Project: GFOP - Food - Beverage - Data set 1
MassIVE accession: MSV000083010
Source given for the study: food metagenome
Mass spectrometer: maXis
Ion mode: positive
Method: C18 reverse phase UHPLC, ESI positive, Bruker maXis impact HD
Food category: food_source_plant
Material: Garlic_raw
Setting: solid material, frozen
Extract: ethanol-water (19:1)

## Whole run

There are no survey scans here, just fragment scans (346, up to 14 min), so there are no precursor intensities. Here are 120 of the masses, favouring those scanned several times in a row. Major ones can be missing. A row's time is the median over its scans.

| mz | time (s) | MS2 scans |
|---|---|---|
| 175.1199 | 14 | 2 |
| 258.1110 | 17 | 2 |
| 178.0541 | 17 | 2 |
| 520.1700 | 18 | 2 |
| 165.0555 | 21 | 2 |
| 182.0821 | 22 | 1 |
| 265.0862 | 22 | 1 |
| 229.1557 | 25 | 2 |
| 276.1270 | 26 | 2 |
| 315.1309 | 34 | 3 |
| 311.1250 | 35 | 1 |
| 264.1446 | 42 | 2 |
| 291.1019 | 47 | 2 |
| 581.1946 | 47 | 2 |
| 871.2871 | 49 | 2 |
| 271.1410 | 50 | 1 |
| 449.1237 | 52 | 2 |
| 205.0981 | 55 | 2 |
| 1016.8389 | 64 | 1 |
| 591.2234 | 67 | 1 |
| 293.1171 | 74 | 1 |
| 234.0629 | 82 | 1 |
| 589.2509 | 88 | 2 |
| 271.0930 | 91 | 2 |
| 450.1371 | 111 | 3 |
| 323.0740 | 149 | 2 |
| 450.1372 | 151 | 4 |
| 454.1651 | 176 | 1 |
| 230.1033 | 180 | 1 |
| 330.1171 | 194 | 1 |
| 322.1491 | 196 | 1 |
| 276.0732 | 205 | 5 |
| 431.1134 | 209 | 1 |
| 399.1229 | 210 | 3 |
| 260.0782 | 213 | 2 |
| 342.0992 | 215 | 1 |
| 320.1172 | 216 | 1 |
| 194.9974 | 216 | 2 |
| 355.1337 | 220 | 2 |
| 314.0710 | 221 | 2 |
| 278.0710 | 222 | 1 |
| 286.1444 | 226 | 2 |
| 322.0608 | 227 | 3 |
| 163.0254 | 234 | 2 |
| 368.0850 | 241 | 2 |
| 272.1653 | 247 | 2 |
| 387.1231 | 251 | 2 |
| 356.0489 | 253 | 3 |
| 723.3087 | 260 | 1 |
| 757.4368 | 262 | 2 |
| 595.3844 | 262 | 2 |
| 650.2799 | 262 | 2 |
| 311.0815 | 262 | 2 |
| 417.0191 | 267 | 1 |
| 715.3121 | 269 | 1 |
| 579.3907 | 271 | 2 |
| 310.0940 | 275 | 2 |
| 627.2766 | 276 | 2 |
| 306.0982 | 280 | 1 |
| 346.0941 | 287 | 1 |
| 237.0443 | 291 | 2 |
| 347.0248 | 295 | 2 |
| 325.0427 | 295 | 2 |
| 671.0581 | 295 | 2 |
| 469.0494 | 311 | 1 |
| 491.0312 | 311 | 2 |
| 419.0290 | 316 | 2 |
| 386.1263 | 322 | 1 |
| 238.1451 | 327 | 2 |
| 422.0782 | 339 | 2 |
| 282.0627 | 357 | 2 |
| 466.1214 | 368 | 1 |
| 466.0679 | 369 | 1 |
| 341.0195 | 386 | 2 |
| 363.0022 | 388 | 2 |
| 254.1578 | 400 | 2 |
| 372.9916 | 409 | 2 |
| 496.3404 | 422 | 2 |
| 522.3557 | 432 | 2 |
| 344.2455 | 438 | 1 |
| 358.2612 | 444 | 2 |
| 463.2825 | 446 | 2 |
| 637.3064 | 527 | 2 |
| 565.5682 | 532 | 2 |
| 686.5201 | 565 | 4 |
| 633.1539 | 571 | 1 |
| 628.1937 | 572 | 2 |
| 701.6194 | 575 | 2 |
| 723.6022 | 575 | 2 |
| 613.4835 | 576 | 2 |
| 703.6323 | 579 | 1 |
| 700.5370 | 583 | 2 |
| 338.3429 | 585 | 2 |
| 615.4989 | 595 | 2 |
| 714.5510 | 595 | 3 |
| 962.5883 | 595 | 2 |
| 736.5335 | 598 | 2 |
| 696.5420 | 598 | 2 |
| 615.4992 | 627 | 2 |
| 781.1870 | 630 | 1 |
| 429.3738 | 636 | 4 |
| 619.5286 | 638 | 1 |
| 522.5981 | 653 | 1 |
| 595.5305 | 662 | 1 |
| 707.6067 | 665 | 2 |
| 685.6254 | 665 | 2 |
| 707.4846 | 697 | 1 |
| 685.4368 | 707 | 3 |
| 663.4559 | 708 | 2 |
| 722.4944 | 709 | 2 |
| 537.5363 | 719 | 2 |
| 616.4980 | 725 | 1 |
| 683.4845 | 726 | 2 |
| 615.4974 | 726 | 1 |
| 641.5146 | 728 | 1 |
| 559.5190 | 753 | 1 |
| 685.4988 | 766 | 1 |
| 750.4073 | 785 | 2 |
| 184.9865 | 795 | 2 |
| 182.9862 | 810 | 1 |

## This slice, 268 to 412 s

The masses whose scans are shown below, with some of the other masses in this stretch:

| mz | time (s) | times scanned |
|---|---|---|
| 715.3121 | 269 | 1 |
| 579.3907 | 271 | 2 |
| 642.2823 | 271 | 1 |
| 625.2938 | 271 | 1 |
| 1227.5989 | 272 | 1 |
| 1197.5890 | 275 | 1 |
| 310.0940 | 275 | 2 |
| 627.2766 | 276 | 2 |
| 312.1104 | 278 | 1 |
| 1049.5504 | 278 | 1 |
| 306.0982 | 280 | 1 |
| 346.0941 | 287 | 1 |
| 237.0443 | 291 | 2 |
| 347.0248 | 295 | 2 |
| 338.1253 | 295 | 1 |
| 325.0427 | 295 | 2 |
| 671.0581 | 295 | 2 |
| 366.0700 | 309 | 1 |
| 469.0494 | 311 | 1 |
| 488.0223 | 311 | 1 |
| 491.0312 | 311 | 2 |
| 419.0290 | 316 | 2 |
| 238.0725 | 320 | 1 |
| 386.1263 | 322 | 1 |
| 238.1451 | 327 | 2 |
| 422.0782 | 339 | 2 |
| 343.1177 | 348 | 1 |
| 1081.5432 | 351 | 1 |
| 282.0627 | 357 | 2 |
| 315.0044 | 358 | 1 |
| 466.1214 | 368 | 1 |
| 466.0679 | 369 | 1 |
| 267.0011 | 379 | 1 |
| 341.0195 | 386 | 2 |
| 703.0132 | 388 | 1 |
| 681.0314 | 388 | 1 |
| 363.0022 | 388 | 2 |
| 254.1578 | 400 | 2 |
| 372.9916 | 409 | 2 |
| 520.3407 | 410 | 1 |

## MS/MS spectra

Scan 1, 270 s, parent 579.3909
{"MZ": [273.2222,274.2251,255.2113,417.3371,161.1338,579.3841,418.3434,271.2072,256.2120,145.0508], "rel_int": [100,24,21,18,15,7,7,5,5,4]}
[M+H]+ of C33H54O8; probably Timosaponin a1, CC1CCC2(OC1)OC1CC3C4CCC5CC(OC6OC(CO)C(O)C(O)C6O)CCC5(C)C4CCC3(C)C1C2C or a near isomer. Confidence 0.72.
Structure candidates, most likely first: Timosaponin a1, CC1CCC2(OC1)OC1CC3C4CCC5CC(OC6OC(CO)C(O)C(O)C6O)CCC5(C)C4CCC3(C)C1C2C as [M+H]+, p=20%; Asparagoside B, CC(CCC1(O)OC2CC3C4CCC5CC(O)CCC5(C)C4CCC3(C)C2C1C)COC1OC(CO)C(O)C(O)C1O as [M+H-H2O]+, p=7%; other, p=73%
Peak assignments: 161.1338 C12H17+; 255.2113 C19H27+; 271.2072 C19H27O+; 273.2222 C19H29O+; 417.3371 C27H45O3+

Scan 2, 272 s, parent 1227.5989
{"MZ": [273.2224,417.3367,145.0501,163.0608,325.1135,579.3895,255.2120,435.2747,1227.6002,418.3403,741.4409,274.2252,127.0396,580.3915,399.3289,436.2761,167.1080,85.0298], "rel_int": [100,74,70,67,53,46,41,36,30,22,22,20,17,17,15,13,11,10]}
[M+H-H2O]+ of C57H96O29; a weak lead is CC(CCC1(O)OC2CC3C4CCC5CC(OC6OC(CO)C(OC7OC(CO)C(O)C(OC8OC(CO)C(O)C(O)C8O)C7OC7OC(CO)C(O)C(O)C7O)C(O)C6O)CCC5(C)C4CCC3(C)C2C1C)COC1OC(CO)C(O)C(O)C1O or something close to it. Confidence 0.52. Class: Steroids and steroid derivatives.
Peak assignments: 85.0298 C4H5O2+; 127.0396 C6H7O3+; 145.0501 C6H9O4+; 163.0608 C6H11O5+; 167.1080 C10H15O2+; 255.2120 C19H27+; 273.2224 C19H29O+; 325.1135 C12H21O10+; 399.3289 C27H43O2+; 417.3367 C27H45O3+; 435.2747 C25H39O6+; 741.4409 C39H65O13+; 1227.6002 C57H95O28+ (precursor)

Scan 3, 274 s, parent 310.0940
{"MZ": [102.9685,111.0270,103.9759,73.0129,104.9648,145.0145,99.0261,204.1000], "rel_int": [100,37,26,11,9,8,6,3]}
Formula candidates: C15H20NO2S2+, score 0.38.

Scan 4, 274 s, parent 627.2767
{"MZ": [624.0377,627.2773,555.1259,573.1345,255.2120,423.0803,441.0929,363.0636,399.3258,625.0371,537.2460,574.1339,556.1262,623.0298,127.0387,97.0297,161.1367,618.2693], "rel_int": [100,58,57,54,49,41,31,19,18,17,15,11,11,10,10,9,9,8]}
Low-mass fragments fit 97.0297 C5H5O2+.

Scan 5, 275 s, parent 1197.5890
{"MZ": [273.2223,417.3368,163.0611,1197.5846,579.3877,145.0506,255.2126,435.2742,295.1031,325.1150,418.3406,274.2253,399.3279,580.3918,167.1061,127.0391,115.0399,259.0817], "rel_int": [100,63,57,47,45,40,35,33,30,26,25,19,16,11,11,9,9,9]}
[M+H]+ of C56H92O27; a weak lead is CC1CCC2(OC1)OC1CC3C4CCC5CC(OC6OC(CO)C(OC7OC(CO)C(O)C(OC8OC(CO)C(O)C(OC9OCC(O)C(O)C9O)C8O)C7OC7OC(CO)C(O)C(O)C7O)C(O)C6O)CCC5(C)C4CCC3(C)C1C2C or something close to it. Confidence 0.52. Class: Steroids and steroid derivatives.
Peak assignments: 115.0399 C5H7O3+; 127.0391 C6H7O3+; 145.0506 C6H9O4+; 163.0611 C6H11O5+; 255.2126 C19H27+; 259.0817 C11H15O7+; 273.2223 C19H29O+; 295.1031 C11H19O9+; 325.1150 C12H21O10+; 399.3279 C27H43O2+; 417.3368 C27H45O3+; 435.2742 C25H39O6+; 1197.5846 C56H93O27+ (precursor)

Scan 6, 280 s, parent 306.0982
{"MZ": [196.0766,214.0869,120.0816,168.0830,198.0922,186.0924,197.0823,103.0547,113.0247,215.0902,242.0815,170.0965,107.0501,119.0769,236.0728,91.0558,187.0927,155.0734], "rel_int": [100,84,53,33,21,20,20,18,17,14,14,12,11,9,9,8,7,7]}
Ion C15H16NO6+, likely [M+H]+ of C15H15NO6; structure open. Confidence 0.82.
Peak assignments: 91.0558 C7H7+; 103.0547 C8H7+; 107.0501 C7H7O+; 113.0247 C5H5O3+; 120.0816 C8H10N+; 168.0830 C12H10N+; 170.0965 C12H12N+; 186.0924 C12H12NO+; 196.0766 C13H10NO+; 198.0922 C13H12NO+; 214.0869 C13H12NO2+; 242.0815 C14H12NO3+

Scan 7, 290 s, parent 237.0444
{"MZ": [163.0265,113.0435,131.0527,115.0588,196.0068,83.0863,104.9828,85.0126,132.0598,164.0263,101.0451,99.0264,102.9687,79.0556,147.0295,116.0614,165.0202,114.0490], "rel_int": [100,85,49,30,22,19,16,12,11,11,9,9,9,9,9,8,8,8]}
Formula candidates: C9H9N4O2S+, score 0.25. Low-mass fragments fit 83.0863 C6H11+, 79.0556 C6H7+.

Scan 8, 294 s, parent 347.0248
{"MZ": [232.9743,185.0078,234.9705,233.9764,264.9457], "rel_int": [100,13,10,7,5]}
Likely inorganic or metal-containing ion. Confidence 0.80.

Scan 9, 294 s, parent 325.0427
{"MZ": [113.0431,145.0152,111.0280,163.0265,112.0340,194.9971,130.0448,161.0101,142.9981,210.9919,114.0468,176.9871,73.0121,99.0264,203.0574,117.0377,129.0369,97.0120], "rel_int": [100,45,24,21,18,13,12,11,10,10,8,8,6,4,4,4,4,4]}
Formula candidates: C12H13N4O3S2+, score 0.38. Low-mass fragments fit 145.0152 C5H5O5+, 142.9981 C5H3O5+.

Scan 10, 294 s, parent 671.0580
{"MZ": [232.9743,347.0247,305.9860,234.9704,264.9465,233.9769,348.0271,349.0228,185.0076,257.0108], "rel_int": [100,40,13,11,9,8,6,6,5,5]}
Likely inorganic or metal-containing ion. This scan alone may not settle the call. Confidence 0.78.

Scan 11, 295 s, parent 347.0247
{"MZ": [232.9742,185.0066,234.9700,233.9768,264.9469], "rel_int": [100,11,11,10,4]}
Likely inorganic or metal-containing ion. Confidence 0.80.

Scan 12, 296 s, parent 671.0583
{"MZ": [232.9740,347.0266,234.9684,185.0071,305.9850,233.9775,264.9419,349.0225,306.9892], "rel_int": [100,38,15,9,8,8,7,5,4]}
Likely inorganic or metal-containing ion. Confidence 0.80.

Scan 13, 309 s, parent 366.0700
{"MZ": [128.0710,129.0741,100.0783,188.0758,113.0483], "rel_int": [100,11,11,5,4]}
No confident match or formula.

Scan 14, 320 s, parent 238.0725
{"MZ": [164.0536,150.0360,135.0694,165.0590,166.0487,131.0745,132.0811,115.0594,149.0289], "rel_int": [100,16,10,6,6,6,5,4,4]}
Ion C12H16NS2+, likely [M+H]+ of C12H15NS2; structure open. Confidence 0.75.
Peak assignments: 132.0811 C9H10N+; 164.0536 C9H10NS+

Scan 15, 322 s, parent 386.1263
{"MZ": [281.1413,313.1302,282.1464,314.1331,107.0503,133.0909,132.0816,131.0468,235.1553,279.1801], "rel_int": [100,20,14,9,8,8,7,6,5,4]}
Low-mass fragments fit 132.0816 C9H10N+, 107.0503 C7H7O+.

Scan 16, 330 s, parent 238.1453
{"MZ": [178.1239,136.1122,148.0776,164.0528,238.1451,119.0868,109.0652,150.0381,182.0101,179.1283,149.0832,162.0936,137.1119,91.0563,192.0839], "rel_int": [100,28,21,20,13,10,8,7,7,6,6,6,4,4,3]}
Ion C13H20NO3+, likely [M+H]+ of C13H19NO3; structure open. Confidence 0.83.
Peak assignments: 109.0652 C7H9O+; 119.0868 C9H11+; 136.1122 C9H14N+; 148.0776 C9H10NO+; 178.1239 C11H16NO+; 238.1451 C13H20NO3+ (precursor)

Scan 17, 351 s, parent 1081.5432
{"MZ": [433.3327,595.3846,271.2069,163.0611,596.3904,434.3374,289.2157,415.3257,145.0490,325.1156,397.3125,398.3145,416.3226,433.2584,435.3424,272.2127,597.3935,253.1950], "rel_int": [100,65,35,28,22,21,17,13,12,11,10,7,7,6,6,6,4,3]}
[M+H-H2O]+ of C51H86O25; a weak lead is CC(CCC1(O)OC2CC3C4CCC5CC(OC6OC(CO)C(OC7OC(CO)C(O)C(O)C7OC7OC(CO)C(O)C(O)C7O)C(O)C6O)C(O)CC5(C)C4CCC3(C)C2C1C)COC1OC(CO)C(O)C(O)C1O or something close to it. Confidence 0.51. Class: Steroids and steroid derivatives.
Peak assignments: 163.0611 C6H11O5+; 271.2069 C19H27O+; 325.1156 C12H21O10+; 397.3125 C27H41O2+; 415.3257 C27H43O3+; 433.3327 C27H45O4+; 595.3846 C33H55O9+

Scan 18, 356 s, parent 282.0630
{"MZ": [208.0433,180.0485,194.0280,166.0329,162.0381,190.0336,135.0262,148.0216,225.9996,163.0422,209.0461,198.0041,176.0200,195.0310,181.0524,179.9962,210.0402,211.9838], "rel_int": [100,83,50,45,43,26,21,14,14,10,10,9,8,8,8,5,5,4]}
Formula candidates: C13H16NO2S2+, score 0.52. Top candidate: [M+H]+ of C13H15NO2S2. Under C13H16NO2S2+: fragment formulas: 225.9996 C9H8NO2S2+, 211.9838 C8H6NO2S2+, 208.0433 C10H10NO2S+, 198.0041 C8H8NOS2+, 194.0280 C9H8NO2S+, 190.0336 C10H8NOS+, 180.0485 C9H10NOS+, 176.0200 C6H10NOS2+, 166.0329 C8H8NOS+, 162.0381 C9H8NS+, 148.0216 C8H6NS+, 135.0262 C8H7S+. Precursor loses C4H8 to 225.9996.

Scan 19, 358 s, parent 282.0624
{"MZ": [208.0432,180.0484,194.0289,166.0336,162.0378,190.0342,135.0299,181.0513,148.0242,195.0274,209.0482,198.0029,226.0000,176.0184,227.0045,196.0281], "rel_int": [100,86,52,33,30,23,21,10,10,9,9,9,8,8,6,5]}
Formula candidates: C13H16NO2S2+, score 0.67. Top candidate: [M+H]+ of C13H15NO2S2. Under C13H16NO2S2+: assigned product ions: 226.0000 C9H8NO2S2+, 208.0432 C10H10NO2S+, 195.0274 C13H7S+, 194.0289 C9H8NO2S+, 190.0342 C10H8NOS+, 180.0484 C9H10NOS+, 176.0184 C9H6NOS+, 166.0336 C8H8NOS+, 162.0378 C9H8NS+, 135.0299 C5H11S2+.

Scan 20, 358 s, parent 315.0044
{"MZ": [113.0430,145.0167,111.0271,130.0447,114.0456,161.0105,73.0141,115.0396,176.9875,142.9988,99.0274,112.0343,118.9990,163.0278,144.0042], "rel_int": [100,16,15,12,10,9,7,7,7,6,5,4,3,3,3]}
Low-mass fragments fit 142.9988 C5H3O5+, 115.0396 C5H7O3+.

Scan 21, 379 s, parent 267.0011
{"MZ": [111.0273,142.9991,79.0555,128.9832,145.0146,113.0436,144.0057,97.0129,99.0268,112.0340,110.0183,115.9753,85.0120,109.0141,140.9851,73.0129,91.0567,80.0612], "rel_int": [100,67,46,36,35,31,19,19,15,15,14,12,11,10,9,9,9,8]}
Low-mass fragments fit 142.9991 C5H3O5+.

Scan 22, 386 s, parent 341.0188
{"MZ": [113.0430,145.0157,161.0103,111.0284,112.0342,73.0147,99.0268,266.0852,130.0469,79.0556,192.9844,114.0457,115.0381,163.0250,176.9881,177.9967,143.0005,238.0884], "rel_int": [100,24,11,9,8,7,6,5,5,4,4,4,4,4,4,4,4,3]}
Formula candidates: C11H9N4O7S+, score 0.15.

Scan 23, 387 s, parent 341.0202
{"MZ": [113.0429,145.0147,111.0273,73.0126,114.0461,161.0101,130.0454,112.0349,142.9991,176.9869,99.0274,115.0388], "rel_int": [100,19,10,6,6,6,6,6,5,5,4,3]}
Formula candidates: C11H9N4O7S+, score 0.22. Low-mass fragments fit 142.9991 C5H3O5+.

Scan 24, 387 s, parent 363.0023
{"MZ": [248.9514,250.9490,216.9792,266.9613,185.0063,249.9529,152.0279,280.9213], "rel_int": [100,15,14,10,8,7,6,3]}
Likely inorganic or metal-containing ion. Confidence 0.80.

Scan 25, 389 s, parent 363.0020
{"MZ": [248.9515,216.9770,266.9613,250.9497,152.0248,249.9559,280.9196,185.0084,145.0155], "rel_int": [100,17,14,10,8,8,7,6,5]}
Likely inorganic or metal-containing ion. Confidence 0.80.

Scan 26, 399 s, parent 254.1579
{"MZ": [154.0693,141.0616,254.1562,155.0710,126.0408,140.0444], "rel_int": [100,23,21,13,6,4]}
Ion C14H24NOS+, likely [M+H]+ of C14H23NOS; structure open. Confidence 0.72.
Peak assignments: 154.0693 C8H12NS+; 254.1562 C14H24NOS+ (precursor)

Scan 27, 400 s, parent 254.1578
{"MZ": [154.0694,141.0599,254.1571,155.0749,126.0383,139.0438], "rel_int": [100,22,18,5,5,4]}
Ion C14H24NOS+, likely [M+H]+ of C14H23NOS; structure open. Confidence 0.73.
Peak assignments: 126.0383 C6H8NS+; 154.0694 C8H12NS+; 254.1571 C14H24NOS+ (precursor)

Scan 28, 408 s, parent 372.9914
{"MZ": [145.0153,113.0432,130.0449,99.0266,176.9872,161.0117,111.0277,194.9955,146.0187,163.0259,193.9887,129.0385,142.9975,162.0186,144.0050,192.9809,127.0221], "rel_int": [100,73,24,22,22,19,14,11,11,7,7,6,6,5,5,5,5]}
Formula candidates: C11H9N4O7S2+, score 0.23. Low-mass fragments fit 142.9975 C5H3O5+.

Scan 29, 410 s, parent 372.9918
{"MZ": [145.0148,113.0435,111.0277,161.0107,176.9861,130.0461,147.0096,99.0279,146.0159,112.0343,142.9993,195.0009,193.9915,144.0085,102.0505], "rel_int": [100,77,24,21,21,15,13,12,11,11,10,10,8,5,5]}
Low-mass fragments fit 145.0148 C5H5O5+, 142.9993 C5H3O5+.

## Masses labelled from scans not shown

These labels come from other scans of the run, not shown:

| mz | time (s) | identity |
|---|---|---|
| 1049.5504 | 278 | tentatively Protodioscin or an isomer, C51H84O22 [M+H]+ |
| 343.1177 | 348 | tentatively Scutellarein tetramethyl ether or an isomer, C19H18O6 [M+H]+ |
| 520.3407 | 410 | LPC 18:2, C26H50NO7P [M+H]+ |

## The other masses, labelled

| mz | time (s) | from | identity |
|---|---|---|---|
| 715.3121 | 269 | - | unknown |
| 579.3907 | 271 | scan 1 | likely Timosaponin a1 or an isomer, C33H54O8 [M+H]+ |
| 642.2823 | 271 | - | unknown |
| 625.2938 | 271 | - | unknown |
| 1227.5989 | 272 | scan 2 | tentatively CC(CCC1(O)OC2CC3C4CCC5CC(OC6OC(CO)C(OC7OC(CO)C(O)C(OC8OC(CO)C(O)C(O)C8O)C7OC7OC(CO)C(O)C(O)C7O)C(O)C6O)CCC5(C)C4CCC3(C)C2C1C)COC1OC(CO)C(O)C(O)C1O or an isomer, C57H96O29 [M+H-H2O]+ |
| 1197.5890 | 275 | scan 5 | tentatively CC1CCC2(OC1)OC1CC3C4CCC5CC(OC6OC(CO)C(OC7OC(CO)C(O)C(OC8OC(CO)C(O)C(OC9OCC(O)C(O)C9O)C8O)C7OC7OC(CO)C(O)C(O)C7O)C(O)C6O)CCC5(C)C4CCC3(C)C1C2C or an isomer, C56H92O27 [M+H]+ |
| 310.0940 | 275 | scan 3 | unknown |
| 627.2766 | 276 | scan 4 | unknown |
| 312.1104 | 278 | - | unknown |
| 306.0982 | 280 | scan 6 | probably C15H15NO6 [M+H]+ |
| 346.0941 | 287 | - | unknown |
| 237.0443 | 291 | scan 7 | unknown |
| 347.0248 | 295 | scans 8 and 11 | probably an inorganic or metal-containing ion |
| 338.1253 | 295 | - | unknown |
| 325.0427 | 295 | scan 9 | unknown |
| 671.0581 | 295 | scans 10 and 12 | probably an inorganic or metal-containing ion |
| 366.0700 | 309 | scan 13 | unknown |
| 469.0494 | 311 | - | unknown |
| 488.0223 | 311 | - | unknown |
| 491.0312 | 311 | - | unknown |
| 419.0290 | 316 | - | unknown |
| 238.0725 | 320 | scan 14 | probably C12H15NS2 [M+H]+ |
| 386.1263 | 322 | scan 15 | unknown |
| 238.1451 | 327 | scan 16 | probably C13H19NO3 [M+H]+ |
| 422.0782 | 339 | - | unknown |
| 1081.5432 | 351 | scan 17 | tentatively CC(CCC1(O)OC2CC3C4CCC5CC(OC6OC(CO)C(OC7OC(CO)C(O)C(O)C7OC7OC(CO)C(O)C(O)C7O)C(O)C6O)C(O)CC5(C)C4CCC3(C)C2C1C)COC1OC(CO)C(O)C(O)C1O or an isomer, C51H86O25 [M+H-H2O]+ |
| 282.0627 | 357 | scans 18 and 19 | unknown |
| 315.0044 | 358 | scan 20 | unknown |
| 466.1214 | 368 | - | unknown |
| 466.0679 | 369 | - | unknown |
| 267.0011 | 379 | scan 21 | unknown |
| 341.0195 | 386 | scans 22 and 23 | unknown |
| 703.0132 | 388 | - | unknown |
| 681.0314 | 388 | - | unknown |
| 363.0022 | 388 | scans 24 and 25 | probably an inorganic or metal-containing ion |
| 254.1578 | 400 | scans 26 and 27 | probably C14H23NOS [M+H]+ |
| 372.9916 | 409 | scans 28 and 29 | unknown |